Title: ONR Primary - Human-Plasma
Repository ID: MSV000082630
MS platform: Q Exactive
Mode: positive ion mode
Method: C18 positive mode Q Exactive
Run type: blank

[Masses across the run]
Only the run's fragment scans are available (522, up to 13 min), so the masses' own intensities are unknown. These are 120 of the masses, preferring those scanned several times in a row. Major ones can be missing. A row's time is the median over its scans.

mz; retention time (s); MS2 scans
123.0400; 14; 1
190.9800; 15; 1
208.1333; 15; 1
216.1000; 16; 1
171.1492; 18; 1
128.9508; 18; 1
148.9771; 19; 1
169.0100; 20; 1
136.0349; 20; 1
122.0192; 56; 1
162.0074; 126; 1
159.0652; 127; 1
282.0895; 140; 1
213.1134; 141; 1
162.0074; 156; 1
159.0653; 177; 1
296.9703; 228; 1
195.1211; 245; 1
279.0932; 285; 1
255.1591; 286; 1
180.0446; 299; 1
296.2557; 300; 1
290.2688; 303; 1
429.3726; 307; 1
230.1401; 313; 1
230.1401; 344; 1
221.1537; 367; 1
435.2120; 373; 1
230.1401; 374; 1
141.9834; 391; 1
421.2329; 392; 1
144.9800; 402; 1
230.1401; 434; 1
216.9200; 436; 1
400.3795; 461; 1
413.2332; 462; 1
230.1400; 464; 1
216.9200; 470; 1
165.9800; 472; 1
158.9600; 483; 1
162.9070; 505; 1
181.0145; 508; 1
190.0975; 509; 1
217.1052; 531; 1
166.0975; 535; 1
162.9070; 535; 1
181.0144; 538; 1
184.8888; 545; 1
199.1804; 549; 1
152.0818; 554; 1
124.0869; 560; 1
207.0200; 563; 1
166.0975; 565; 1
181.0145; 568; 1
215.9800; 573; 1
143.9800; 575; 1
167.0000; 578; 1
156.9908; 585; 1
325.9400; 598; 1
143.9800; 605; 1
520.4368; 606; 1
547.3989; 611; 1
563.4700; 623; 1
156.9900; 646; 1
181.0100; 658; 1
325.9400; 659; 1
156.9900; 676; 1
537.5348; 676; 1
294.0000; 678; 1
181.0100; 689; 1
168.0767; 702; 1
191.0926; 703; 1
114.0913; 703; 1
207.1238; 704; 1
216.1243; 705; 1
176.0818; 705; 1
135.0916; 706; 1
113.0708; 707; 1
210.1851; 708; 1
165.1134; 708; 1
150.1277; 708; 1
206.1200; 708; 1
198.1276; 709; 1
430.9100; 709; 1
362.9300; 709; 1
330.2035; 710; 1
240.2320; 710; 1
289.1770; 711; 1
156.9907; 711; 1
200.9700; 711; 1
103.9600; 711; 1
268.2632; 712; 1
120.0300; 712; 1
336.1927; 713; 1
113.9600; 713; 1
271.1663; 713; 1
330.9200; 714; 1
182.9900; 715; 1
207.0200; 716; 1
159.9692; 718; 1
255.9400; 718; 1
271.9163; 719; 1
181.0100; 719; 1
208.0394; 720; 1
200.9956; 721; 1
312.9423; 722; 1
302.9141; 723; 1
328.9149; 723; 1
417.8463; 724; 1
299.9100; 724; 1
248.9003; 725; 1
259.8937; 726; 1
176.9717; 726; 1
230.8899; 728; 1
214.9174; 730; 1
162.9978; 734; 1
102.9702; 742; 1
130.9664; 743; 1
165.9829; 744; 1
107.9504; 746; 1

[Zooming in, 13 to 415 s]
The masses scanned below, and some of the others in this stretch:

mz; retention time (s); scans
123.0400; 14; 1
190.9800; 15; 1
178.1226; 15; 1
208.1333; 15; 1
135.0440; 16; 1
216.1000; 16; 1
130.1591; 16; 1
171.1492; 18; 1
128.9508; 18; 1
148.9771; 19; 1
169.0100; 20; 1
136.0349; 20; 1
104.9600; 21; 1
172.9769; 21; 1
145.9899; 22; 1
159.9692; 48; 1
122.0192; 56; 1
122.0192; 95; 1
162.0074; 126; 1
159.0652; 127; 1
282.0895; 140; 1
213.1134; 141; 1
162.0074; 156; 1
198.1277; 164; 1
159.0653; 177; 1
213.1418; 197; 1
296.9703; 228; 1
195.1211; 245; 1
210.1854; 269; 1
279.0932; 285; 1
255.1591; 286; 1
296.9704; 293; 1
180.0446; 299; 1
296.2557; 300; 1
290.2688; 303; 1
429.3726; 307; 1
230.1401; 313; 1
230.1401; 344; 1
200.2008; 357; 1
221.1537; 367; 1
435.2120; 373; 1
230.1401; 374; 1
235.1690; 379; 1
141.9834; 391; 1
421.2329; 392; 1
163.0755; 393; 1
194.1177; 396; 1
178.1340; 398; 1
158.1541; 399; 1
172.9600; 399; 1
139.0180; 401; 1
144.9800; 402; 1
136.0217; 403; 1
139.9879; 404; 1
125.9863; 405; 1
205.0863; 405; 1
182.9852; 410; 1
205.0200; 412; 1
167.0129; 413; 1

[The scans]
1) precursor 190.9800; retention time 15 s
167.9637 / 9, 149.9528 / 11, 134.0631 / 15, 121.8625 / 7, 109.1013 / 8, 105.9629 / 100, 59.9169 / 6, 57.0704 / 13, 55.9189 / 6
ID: Unassigned.

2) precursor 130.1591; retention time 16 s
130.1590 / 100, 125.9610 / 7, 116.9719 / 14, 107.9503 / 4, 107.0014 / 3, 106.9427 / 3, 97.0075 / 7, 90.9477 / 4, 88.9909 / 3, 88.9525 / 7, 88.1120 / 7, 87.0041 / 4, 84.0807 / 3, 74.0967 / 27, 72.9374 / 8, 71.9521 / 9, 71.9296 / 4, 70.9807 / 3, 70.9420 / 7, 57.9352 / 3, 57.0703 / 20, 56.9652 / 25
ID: Mass differences fit C3H6 to 88.1120, C4H8 to 74.0967. Composition C8H20N+; not identified further.

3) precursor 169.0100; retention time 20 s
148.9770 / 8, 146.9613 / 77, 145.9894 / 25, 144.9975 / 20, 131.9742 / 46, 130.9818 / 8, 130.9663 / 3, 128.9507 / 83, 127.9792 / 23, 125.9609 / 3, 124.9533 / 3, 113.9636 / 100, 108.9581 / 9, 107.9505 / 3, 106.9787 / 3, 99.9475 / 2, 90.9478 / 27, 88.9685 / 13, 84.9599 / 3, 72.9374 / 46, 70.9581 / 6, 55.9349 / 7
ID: Likely inorganic or metal-containing ion. (p = 0.80)

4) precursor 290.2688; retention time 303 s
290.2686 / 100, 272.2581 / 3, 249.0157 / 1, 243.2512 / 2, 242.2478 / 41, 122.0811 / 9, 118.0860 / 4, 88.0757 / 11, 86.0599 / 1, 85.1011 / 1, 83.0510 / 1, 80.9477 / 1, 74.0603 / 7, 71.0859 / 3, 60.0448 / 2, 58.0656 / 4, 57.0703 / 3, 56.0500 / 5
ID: Likely formula C16H35NO3 ([M+H]+, ion C16H36NO3+). (p = 0.90).
Ranked candidates for C16H35NO3 [M+H]+:
  N,N-bis(2-hydroxyethyl)dodecan-1-amine oxide, CCCCCCCCCCCC[N+]([O-])(CCO)CCO: 49%
  something else: 51%

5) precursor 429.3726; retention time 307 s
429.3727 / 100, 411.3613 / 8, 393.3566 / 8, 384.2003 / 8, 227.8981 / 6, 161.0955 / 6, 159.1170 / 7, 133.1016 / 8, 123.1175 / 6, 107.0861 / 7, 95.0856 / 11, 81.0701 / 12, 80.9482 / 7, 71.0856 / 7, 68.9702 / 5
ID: Composition C29H49O2+; not identified further. (p = 0.99)

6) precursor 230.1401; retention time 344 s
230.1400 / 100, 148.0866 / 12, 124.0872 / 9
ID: Composition C12H16N5+; not identified further. (p = 0.91)

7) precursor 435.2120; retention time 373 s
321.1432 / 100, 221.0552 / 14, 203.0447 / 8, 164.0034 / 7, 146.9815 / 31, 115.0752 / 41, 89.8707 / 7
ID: Likely formula C18H37O8P ([M+Na]+, ion C18H37NaO8P+). (p = 0.98). Class: Organic phosphoric acids and derivatives.
Ranked candidates for C18H37O8P [M+Na]+:
  bis(2-butoxyethyl) 2-(4-oxobutoxy)ethyl phosphate, CCCCOCCOP(=O)(OCCOCCCC)OCCOCCCC=O: 11%
  CCCCOCCOP(=O)(OCCOCCCC)OCCOC(=O)CCC (in silico): 8%
  CCCCOCCOP(=O)(OCCOCCCC)OCCOC(=O)C(C)C (in silico): 3%
  something else: 78%

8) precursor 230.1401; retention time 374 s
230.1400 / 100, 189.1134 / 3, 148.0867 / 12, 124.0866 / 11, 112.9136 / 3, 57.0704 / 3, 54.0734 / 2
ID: Composition C12H16N5+; not identified further. (p = 1.00)

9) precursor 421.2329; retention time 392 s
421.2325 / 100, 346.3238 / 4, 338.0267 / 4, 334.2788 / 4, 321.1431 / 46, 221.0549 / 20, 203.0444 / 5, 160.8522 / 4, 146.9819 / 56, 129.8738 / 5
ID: Likely formula C18H39O7P ([M+Na]+, ion C18H39NaO7P+). (p = 0.99). Class: Organic phosphoric acids and derivatives.
Ranked candidates for C18H39O7P [M+Na]+:
  Tri(butoxyethyl)phosphate, CCCCOCCOP(=O)(OCCOCCCC)OCCOCCCC: 17%
  something else: 83%

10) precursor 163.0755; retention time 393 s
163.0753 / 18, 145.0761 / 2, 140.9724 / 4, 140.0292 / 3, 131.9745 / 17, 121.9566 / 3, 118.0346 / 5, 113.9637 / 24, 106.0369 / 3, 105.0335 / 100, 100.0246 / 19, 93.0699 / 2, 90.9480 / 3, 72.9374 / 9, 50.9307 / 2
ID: Composition C10H11O2+; not identified further. (p = 0.92)

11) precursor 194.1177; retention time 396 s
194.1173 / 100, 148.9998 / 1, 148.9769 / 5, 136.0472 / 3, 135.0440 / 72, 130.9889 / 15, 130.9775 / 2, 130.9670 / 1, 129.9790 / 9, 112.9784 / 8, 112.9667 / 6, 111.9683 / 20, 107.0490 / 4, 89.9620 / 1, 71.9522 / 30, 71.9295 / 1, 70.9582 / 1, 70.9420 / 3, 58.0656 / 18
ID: Mass differences fit C3H9N to 135.0440. Likely formula C11H16NO2 ([M]+, ion C11H16NO2+). (p = 0.81).
Ranked candidates for C11H16NO2 [M]+:
  (4-carboxyphenyl)methyl-trimethylazanium, C[N+](C)(C)Cc1ccc(C(=O)O)cc1: 48%
  (3-carboxyphenyl)methyl-trimethylazanium, C[N+](C)(C)Cc1cccc(C(=O)O)c1: 3%
  something else: 49%

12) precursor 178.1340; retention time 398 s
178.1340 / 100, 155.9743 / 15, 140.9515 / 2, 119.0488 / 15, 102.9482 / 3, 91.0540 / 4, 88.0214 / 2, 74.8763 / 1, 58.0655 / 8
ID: Best ion formula, uncertain: C10H16N3+. The call may need more than this one scan.

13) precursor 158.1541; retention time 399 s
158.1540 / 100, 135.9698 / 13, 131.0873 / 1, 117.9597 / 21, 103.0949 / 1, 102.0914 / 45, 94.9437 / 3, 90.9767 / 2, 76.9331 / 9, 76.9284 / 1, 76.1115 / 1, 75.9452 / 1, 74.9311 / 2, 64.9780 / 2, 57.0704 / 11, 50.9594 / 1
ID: Mass differences fit C4H8 to 102.0914. Likely formula C9H19NO ([M+H]+, ion C9H20NO+). (p = 0.88)

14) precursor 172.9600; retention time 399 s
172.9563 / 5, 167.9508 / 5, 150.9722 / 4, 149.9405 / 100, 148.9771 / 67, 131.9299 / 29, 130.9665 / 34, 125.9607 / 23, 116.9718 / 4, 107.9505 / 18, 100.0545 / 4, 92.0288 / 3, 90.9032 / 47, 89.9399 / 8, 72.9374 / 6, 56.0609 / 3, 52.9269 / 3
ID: Likely inorganic or metal-containing ion. (p = 0.80)

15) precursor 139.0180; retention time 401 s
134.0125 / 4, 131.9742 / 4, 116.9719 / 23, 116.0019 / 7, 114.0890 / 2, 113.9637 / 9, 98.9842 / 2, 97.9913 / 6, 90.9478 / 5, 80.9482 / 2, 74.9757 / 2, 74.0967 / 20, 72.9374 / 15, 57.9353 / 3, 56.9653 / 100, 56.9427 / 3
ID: Likely inorganic or metal-containing ion. (p = 0.80)

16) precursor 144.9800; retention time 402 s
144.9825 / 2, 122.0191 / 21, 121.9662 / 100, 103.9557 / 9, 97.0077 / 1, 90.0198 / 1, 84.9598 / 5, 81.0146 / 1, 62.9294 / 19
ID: Likely inorganic or metal-containing ion. (p = 0.80)

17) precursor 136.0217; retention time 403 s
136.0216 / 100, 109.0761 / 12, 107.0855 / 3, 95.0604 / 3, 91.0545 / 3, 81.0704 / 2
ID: Likely inorganic or metal-containing ion. This scan alone may not settle the call. (p = 0.73)

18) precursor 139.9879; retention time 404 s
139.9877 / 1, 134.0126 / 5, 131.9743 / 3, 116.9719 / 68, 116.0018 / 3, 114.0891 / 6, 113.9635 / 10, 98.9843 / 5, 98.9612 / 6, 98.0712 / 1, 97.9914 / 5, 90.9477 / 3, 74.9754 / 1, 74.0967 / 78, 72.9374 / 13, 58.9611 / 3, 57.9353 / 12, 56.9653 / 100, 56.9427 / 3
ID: Likely inorganic or metal-containing ion. (p = 0.80)

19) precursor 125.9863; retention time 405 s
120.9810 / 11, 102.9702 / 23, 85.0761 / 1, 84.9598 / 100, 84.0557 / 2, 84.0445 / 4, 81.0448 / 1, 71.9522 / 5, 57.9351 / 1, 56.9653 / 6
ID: Probably not a sample metabolite as such: calcium adduct ion, CaC3H4NO2+. (p = 0.65)

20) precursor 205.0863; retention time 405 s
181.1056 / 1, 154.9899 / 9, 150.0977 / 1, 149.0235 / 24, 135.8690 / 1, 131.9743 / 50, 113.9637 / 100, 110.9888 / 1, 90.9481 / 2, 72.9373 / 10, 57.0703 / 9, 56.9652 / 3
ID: Mass differences fit C4H8 to 149.0235. Composition C12H13O3+; not identified further. This scan alone may not settle the call. Much of the strong signal is not assigned to this ion.

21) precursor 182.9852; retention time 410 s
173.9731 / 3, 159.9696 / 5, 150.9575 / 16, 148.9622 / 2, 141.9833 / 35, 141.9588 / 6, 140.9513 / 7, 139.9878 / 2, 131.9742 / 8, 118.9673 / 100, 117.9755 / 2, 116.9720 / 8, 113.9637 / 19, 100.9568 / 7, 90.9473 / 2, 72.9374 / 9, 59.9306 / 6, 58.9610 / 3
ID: Likely inorganic or metal-containing ion. (p = 0.80)

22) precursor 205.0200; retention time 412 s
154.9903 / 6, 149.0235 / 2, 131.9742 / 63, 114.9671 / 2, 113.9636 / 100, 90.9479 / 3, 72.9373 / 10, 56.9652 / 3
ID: Likely inorganic or metal-containing ion. (p = 0.80)

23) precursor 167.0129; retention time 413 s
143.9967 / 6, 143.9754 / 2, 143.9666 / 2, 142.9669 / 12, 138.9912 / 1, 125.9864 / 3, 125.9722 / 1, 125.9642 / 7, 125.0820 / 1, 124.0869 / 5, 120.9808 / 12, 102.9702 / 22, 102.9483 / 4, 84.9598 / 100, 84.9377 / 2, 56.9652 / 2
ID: Likely inorganic or metal-containing ion. (p = 0.80)

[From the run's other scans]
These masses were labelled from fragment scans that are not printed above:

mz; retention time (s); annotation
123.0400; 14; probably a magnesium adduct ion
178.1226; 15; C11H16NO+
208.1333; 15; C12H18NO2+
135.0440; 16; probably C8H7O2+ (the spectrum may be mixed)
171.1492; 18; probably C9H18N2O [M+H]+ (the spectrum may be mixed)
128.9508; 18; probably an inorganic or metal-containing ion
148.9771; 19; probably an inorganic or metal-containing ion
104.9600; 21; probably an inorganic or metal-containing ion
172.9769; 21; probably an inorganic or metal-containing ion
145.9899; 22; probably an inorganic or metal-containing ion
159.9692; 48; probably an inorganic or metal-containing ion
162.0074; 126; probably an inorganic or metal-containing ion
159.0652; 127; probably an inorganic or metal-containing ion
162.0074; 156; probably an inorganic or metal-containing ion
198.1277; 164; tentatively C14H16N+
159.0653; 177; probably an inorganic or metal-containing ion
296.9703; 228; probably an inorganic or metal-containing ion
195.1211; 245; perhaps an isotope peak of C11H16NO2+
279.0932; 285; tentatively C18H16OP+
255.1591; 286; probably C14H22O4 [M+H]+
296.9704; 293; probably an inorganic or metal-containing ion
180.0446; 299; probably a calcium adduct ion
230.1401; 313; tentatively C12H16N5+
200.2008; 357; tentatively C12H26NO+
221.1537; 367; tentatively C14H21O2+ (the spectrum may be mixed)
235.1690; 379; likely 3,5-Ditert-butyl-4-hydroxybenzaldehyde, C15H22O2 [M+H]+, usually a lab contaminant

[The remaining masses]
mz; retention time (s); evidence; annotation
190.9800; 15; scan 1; unknown
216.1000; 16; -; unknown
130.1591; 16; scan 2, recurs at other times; probably C8H20N+ (perhaps background, or a peak's tail)
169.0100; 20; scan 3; probably an inorganic or metal-containing ion
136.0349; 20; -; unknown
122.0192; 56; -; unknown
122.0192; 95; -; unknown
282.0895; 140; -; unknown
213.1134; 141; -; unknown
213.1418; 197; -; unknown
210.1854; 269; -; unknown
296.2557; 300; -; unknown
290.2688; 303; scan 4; probably C16H35NO3 [M+H]+
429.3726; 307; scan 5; C29H49O2+
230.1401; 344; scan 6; C12H16N5+
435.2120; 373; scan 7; probably C18H37O8P [M+Na]+
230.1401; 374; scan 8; C12H16N5+
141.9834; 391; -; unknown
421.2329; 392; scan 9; probably C18H39O7P [M+Na]+
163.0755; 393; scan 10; C10H11O2+
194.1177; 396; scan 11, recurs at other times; probably C11H16NO2 [M]+ (perhaps background, or a peak's tail)
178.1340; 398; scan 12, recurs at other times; tentatively C10H16N3+ (perhaps background, or a peak's tail)
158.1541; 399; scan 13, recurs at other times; probably C9H19NO [M+H]+ (perhaps background, or a peak's tail)
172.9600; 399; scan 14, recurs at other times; probably an inorganic or metal-containing ion (perhaps background, or a peak's tail)
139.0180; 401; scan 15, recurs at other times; probably an inorganic or metal-containing ion (perhaps background, or a peak's tail)
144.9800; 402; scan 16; probably an inorganic or metal-containing ion
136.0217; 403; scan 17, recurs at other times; probably an inorganic or metal-containing ion (perhaps background, or a peak's tail)
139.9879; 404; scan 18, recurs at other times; probably an inorganic or metal-containing ion (perhaps background, or a peak's tail)
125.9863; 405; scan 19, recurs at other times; probably a calcium adduct ion (perhaps background, or a peak's tail)
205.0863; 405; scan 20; probably C12H13O3+ (the spectrum may be mixed)
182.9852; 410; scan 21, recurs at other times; probably an inorganic or metal-containing ion (perhaps background, or a peak's tail)
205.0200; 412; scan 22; probably an inorganic or metal-containing ion
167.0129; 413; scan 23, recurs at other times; probably an inorganic or metal-containing ion (perhaps background, or a peak's tail)